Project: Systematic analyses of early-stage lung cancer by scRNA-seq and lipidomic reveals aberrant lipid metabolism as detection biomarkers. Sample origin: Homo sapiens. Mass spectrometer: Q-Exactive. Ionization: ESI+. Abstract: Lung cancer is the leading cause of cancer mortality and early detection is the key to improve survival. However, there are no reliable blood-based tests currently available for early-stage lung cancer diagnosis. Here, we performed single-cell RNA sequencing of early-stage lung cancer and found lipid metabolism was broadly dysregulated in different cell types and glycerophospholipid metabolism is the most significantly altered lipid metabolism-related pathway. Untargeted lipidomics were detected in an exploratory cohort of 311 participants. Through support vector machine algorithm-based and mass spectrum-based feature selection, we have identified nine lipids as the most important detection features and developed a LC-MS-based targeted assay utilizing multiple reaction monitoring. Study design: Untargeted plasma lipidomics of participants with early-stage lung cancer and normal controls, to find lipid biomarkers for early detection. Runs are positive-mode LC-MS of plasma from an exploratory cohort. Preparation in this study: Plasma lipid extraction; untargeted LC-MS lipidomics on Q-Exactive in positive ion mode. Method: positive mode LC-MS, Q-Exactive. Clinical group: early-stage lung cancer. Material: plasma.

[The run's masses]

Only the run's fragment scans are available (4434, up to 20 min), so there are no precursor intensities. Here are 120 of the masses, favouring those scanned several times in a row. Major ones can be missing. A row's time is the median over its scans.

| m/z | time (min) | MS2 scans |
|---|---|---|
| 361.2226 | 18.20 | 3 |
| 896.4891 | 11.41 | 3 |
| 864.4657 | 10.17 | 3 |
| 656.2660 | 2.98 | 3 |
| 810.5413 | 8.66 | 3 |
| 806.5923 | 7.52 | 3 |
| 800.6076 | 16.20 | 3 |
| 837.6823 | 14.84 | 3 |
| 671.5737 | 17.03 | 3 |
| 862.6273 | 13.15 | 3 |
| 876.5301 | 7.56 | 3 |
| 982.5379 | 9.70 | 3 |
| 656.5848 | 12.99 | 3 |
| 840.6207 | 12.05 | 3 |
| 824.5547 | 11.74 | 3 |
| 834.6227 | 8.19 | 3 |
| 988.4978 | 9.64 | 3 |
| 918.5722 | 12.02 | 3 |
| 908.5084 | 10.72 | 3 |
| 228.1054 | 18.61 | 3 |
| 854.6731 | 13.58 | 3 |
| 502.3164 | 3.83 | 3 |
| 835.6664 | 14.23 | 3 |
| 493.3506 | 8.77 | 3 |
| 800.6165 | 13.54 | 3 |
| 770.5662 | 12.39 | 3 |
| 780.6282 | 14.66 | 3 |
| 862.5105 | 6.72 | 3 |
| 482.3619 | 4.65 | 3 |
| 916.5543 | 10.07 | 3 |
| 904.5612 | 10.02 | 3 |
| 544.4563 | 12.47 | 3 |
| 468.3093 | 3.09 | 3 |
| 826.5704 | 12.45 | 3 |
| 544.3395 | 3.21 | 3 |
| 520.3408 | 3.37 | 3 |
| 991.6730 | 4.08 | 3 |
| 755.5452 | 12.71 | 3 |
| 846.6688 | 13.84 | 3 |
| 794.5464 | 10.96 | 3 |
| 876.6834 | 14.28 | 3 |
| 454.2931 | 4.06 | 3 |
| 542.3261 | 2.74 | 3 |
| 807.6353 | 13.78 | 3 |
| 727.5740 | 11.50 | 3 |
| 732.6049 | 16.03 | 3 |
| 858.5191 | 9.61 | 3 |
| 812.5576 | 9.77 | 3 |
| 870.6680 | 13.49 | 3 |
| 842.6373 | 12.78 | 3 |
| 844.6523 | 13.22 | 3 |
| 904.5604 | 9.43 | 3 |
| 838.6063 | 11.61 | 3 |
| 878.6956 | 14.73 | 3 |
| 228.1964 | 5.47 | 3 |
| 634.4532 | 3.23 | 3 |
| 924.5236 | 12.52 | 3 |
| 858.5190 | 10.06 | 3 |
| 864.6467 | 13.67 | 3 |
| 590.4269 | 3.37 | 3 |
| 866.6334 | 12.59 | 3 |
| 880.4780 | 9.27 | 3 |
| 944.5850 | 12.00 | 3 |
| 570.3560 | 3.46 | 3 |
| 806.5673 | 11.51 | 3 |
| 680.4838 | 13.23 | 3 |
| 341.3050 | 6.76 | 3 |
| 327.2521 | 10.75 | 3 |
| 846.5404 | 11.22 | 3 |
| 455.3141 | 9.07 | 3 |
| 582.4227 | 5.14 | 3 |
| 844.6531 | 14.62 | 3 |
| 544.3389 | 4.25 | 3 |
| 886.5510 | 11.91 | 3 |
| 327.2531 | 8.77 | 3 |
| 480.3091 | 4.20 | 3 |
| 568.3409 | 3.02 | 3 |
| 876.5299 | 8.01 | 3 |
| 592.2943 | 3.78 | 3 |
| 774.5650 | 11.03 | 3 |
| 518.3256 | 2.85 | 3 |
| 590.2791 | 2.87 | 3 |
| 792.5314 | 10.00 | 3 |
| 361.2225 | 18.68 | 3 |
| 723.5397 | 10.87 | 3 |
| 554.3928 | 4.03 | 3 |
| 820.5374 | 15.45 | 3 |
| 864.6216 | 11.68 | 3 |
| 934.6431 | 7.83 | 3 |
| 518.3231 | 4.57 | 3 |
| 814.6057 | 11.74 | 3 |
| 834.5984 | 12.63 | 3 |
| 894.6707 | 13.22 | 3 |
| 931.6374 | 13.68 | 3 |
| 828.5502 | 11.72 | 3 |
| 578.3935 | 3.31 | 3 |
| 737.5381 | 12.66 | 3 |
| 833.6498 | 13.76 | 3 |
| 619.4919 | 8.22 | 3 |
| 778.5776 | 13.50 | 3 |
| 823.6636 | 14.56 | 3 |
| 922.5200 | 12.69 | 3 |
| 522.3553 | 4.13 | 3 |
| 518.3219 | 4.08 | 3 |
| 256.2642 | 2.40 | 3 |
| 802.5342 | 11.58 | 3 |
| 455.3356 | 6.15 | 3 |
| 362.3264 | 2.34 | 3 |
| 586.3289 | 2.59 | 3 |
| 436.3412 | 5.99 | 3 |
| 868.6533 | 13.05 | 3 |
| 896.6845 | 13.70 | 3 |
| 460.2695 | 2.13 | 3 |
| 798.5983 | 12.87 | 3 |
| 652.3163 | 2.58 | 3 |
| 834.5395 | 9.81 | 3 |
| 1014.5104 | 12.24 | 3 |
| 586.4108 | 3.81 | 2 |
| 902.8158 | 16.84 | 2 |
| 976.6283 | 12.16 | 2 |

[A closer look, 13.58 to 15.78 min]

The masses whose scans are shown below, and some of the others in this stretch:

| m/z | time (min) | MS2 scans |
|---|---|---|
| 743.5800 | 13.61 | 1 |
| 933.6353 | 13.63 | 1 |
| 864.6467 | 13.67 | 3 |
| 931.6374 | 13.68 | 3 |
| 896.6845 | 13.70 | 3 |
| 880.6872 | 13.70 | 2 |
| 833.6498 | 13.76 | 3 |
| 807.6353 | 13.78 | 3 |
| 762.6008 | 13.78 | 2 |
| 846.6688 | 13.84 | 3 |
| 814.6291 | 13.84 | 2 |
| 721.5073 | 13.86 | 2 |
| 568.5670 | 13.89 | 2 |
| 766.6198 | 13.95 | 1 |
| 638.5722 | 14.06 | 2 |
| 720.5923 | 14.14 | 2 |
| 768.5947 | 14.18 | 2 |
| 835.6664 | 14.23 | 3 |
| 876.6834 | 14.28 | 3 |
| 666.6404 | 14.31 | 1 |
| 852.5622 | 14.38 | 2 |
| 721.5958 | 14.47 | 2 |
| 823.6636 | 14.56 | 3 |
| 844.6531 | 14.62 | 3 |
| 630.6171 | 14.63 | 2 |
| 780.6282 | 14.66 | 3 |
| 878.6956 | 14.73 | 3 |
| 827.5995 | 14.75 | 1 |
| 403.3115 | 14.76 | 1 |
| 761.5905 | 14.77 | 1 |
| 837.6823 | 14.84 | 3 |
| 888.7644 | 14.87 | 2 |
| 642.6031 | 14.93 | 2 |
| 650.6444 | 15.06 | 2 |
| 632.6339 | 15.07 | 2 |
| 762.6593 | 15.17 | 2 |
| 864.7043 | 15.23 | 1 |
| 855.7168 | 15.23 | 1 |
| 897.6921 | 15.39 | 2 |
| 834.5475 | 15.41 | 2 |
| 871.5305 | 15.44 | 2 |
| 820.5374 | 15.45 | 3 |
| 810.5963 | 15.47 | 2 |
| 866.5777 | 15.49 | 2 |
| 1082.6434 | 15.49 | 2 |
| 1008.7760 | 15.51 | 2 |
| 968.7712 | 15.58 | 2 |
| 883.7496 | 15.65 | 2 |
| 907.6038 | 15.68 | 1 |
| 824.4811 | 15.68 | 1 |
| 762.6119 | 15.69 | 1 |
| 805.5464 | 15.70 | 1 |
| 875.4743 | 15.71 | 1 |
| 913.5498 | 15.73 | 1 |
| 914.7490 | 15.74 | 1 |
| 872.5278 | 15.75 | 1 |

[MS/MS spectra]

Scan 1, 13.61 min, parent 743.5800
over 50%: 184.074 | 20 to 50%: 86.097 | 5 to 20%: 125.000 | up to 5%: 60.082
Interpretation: Probably PC O-34:3, C42H80NO7P, as [M+H]+. The selected precursor is its M+1 isotope peak.

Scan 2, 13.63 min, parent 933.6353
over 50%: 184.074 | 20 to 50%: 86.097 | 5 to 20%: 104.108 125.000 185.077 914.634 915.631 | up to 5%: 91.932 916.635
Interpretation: Neutral losses: H2O to 915.631. Fragments with one fitting formula: 104.108 C5H14NO+, 86.097 C5H12N+.

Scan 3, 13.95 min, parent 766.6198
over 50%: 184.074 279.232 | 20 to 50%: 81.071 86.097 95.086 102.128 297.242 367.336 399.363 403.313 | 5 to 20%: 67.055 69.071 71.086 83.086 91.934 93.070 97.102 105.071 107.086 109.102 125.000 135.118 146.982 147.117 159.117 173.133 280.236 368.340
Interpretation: Fragments with one fitting formula: 147.117 C11H15+, 135.118 C10H15+, 109.102 C8H13+, 107.086 C8H11+, 105.071 C8H9+, 102.128 C6H16N+, 97.102 C7H13+, 95.086 C7H11+, 93.070 C7H9+, 86.097 C5H12N+, 83.086 C6H11+, 81.071 C6H9+, 71.086 C5H11+, 69.071 C5H9+, 67.055 C5H7+.

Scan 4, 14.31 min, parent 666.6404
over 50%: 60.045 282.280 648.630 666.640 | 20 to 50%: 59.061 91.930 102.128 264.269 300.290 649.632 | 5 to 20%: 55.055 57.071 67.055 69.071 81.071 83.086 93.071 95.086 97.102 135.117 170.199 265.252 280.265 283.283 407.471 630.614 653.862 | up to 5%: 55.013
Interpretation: A weak lead: Cer 42:1;O3, C42H83NO4, [M+H]+.
Peak formulas, by exact mass: 55.055: C4H7+; 57.071: C4H9+; 60.045: C2H6NO+; 67.055: C5H7+; 69.071: C5H9+; 81.071: C6H9+; 83.086: C6H11+; 93.071: C7H9+; 95.086: C7H11+; 97.102: C7H13+; 102.128: C6H16N+; 135.117: C10H15+; 264.269: C18H34N+; 265.252: C18H33O+; 280.265: C18H34NO+; 282.280: C18H36NO+; 300.290: C18H38NO2+; 648.630: C42H82NO3+ loss of H2O; 666.640: C42H84NO4+ (precursor)

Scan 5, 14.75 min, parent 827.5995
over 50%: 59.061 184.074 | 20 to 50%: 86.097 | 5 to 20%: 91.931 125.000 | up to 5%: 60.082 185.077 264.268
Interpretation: Fragments with one fitting formula: 86.097 C5H12N+, 59.061 C2H7N2+.

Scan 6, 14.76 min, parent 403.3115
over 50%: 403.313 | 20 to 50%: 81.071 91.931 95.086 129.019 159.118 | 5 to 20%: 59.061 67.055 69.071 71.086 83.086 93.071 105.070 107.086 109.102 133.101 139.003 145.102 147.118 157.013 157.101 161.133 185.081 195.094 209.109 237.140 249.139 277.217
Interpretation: Fragments with one fitting formula: 161.133 C12H17+, 159.118 C12H15+, 147.118 C11H15+, 109.102 C8H13+, 107.086 C8H11+, 105.070 C8H9+, 95.086 C7H11+, 93.071 C7H9+, 83.086 C6H11+, 81.071 C6H9+, 71.086 C5H11+, 69.071 C5H9+, 67.055 C5H7+, 59.061 C2H7N2+.

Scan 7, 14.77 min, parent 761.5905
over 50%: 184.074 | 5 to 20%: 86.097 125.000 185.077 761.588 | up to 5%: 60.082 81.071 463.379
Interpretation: Probably PC 34:1, C42H82NO8P, as [M+H]+. The selected precursor is its M+1 isotope peak.

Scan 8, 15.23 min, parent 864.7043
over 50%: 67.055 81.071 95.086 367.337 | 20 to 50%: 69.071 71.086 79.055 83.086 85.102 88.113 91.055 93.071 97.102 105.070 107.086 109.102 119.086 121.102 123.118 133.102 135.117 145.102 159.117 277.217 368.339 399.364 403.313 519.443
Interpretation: Ion formula probably C55H94NO6+.
Peak formulas, by exact mass: 67.055: C5H7+; 69.071: C5H9+; 71.086: C5H11+; 79.055: C6H7+; 81.071: C6H9+; 83.086: C6H11+; 85.102: C6H13+; 91.055: C7H7+; 93.071: C7H9+; 95.086: C7H11+; 97.102: C7H13+; 105.070: C8H9+; 107.086: C8H11+; 109.102: C8H13+; 119.086: C9H11+; 121.102: C9H13+; 123.118: C9H15+; 133.102: C10H13+; 135.117: C10H15+; 145.102: C11H13+; 159.117: C12H15+; 277.217: C18H29O2+; 367.337: C27H43+; 399.364: C28H47O+; 519.443: C33H59O4+

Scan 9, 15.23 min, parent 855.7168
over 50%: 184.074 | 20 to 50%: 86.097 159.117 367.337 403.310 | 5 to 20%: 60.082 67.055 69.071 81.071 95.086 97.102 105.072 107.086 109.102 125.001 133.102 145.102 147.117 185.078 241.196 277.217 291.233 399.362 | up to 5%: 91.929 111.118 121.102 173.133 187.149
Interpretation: Fragments with one fitting formula: 145.102 C11H13+, 133.102 C10H13+, 109.102 C8H13+, 107.086 C8H11+, 105.072 C8H9+, 97.102 C7H13+, 95.086 C7H11+, 86.097 C5H12N+, 81.071 C6H9+, 69.071 C5H9+, 67.055 C5H7+, 60.082 C3H10N+.

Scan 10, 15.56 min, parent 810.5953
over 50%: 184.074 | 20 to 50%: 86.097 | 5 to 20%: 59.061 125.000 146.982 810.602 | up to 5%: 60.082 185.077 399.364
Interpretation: Likely formula C46H84NO8P ([M+H]+, ion C46H85NO8P+). Likely class: Glycerophospholipids.
Peak formulas, by exact mass: 86.097: C5H12N+; 125.000: C2H6O4P+; 184.074: C5H15NO4P+; 399.364: C28H47O+; 810.602: C46H85NO8P+ (precursor)

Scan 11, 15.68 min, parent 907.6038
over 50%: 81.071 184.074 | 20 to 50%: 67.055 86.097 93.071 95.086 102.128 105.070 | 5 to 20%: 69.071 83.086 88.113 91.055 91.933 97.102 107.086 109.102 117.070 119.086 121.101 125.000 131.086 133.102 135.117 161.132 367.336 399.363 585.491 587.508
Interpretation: Fragments with one fitting formula: 135.117 C10H15+, 133.102 C10H13+, 131.086 C10H11+, 119.086 C9H11+, 109.102 C8H13+, 107.086 C8H11+, 105.070 C8H9+, 102.128 C6H16N+, 97.102 C7H13+, 95.086 C7H11+, 93.071 C7H9+, 91.055 C7H7+, 88.113 C5H14N+, 86.097 C5H12N+, 83.086 C6H11+, 81.071 C6H9+, 69.071 C5H9+, 67.055 C5H7+. Commonly read as 91.055 (benzyl or tropylium), though other structures fit.

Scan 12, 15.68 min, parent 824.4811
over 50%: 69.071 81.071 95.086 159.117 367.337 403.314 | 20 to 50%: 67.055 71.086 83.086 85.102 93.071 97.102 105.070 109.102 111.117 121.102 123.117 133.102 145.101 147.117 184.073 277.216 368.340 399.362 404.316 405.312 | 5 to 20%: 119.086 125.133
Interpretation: Fragments with one fitting formula: 133.102 C10H13+, 125.133 C9H17+, 123.117 C9H15+, 121.102 C9H13+, 119.086 C9H11+, 111.117 C8H15+, 109.102 C8H13+, 105.070 C8H9+, 97.102 C7H13+, 95.086 C7H11+, 93.071 C7H9+, 85.102 C6H13+, 83.086 C6H11+, 81.071 C6H9+, 71.086 C5H11+, 69.071 C5H9+, 67.055 C5H7+.

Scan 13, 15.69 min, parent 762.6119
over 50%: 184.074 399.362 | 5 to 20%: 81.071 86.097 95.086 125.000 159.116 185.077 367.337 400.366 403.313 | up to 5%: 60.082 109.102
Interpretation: Fragments with one fitting formula: 95.086 C7H11+, 86.097 C5H12N+, 81.071 C6H9+.

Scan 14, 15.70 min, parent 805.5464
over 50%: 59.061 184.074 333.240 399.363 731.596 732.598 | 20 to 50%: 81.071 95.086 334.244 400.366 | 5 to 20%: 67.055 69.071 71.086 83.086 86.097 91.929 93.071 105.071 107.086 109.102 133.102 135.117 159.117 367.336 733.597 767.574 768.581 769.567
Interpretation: Fragments with one fitting formula: 133.102 C10H13+, 109.102 C8H13+, 107.086 C8H11+, 105.071 C8H9+, 95.086 C7H11+, 93.071 C7H9+, 86.097 C5H12N+, 83.086 C6H11+, 81.071 C6H9+, 71.086 C5H11+, 69.071 C5H9+, 67.055 C5H7+, 59.061 C2H7N2+.

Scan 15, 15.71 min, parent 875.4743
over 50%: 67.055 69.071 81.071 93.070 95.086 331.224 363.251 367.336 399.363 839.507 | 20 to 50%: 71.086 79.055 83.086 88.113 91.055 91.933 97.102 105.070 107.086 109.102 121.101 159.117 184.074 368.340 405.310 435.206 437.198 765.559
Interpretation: Neutral losses: HCl to 839.507. Fragments with one fitting formula: 109.102 C8H13+, 107.086 C8H11+, 105.070 C8H9+, 97.102 C7H13+, 95.086 C7H11+, 93.070 C7H9+, 91.055 C7H7+, 88.113 C5H14N+, 83.086 C6H11+, 81.071 C6H9+, 79.055 C6H7+, 71.086 C5H11+, 69.071 C5H9+, 67.055 C5H7+. Commonly read as 91.055 (benzyl or tropylium), though other structures fit.

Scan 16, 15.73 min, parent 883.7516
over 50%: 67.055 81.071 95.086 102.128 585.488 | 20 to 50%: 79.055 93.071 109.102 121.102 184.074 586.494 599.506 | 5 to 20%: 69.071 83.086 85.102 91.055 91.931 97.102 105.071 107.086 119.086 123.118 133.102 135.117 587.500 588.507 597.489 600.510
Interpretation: Ion formula probably C55H99N2O6+. Another ion of the same compound would help confirm this.
Peak formulas, by exact mass: 67.055: C5H7+; 69.071: C5H9+; 79.055: C6H7+; 81.071: C6H9+; 83.086: C6H11+; 85.102: C6H13+; 91.055: C7H7+; 93.071: C7H9+; 95.086: C7H11+; 97.102: C7H13+; 102.128: C6H16N+; 105.071: C8H9+; 107.086: C8H11+; 109.102: C8H13+; 119.086: C9H11+; 121.102: C9H13+; 123.118: C9H15+; 133.102: C10H13+; 135.117: C10H15+

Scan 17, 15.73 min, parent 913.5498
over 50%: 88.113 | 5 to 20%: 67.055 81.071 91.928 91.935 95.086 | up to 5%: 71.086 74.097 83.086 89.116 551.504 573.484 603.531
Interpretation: Fragments with one fitting formula: 95.086 C7H11+, 88.113 C5H14N+, 81.071 C6H9+, 67.055 C5H7+.

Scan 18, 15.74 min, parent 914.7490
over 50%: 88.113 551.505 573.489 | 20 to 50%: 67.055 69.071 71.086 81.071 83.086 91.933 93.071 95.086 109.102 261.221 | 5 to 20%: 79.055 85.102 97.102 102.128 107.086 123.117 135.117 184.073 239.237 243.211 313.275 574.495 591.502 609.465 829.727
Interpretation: Fragments with one fitting formula: 123.117 C9H15+, 109.102 C8H13+, 107.086 C8H11+, 102.128 C6H16N+, 97.102 C7H13+, 95.086 C7H11+, 93.071 C7H9+, 88.113 C5H14N+, 85.102 C6H13+, 83.086 C6H11+, 81.071 C6H9+, 79.055 C6H7+, 71.086 C5H11+, 69.071 C5H9+, 67.055 C5H7+.

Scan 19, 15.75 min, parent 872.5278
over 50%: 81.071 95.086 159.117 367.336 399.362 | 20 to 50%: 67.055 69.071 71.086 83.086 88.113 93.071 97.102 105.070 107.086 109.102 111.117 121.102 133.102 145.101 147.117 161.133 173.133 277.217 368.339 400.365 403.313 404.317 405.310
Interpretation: Fragments with one fitting formula: 121.102 C9H13+, 111.117 C8H15+, 109.102 C8H13+, 107.086 C8H11+, 105.070 C8H9+, 97.102 C7H13+, 95.086 C7H11+, 93.071 C7H9+, 88.113 C5H14N+, 83.086 C6H11+, 81.071 C6H9+, 71.086 C5H11+, 69.071 C5H9+, 67.055 C5H7+.

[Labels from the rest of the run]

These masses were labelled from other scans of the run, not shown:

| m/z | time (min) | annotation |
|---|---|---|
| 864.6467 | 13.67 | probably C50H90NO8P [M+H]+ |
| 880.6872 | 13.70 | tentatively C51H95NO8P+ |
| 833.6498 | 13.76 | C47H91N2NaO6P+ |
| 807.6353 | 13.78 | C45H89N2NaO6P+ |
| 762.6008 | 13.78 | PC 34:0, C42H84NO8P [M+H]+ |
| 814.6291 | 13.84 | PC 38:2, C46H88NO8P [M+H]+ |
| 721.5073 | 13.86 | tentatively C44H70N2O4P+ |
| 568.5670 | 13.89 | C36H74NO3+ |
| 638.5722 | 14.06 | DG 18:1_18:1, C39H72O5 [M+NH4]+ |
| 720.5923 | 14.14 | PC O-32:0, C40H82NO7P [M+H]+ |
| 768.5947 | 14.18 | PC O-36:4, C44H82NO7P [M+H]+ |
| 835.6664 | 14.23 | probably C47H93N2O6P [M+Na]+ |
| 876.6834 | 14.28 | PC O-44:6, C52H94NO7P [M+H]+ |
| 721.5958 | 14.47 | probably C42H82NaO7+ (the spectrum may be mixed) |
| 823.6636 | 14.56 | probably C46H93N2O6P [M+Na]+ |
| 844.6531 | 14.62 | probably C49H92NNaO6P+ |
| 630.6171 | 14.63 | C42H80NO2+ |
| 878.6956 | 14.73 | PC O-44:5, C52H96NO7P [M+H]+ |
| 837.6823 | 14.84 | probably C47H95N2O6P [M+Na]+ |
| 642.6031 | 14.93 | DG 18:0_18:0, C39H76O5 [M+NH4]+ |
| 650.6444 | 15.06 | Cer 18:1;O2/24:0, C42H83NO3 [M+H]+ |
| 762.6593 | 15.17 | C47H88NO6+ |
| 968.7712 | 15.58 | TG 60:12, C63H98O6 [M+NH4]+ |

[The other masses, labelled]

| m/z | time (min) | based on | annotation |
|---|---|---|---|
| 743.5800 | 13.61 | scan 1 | perhaps an isotope peak of C42H81NO7P+ |
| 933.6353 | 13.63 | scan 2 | unassigned |
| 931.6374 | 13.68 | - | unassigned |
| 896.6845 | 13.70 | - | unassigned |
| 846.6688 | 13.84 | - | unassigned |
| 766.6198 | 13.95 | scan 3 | unassigned |
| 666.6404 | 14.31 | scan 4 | tentatively Cer 42:1;O3, C42H83NO4 [M+H]+ |
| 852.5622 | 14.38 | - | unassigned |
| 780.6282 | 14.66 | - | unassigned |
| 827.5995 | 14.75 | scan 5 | unassigned |
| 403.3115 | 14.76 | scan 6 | unassigned |
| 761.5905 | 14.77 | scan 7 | perhaps an isotope peak of C42H83NO8P+ |
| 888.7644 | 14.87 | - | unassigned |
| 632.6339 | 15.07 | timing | probably [M+H-H2O]+ of the molecule that gives 650.6444 (Cer 18:1;O2/24:0) |
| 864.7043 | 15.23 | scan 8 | tentatively C55H94NO6+ |
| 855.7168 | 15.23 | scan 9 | unassigned |
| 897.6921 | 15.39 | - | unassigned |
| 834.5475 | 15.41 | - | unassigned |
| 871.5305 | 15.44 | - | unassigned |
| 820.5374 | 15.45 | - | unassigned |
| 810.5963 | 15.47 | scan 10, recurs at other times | probably C46H84NO8P [M+H]+ (perhaps background, or a peak's tail) |
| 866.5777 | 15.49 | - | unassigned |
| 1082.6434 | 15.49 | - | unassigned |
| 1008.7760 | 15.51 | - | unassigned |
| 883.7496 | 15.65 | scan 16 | tentatively C55H99N2O6+ |
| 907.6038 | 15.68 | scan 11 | unassigned |
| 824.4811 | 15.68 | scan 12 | unassigned |
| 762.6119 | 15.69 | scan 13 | unassigned |
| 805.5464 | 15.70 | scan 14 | unassigned |
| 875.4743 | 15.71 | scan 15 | unassigned |
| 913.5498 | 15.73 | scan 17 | unassigned |
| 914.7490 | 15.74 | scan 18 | unassigned |
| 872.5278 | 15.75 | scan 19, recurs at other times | unassigned (perhaps background, or a peak's tail) |

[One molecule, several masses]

- At 15.06 min, 2 masses probably come from one molecule, Cer 18:1;O2/24:0 (C42H83NO3): 650.6444 [M+H]+ and 632.6339 [M+H-H2O]+.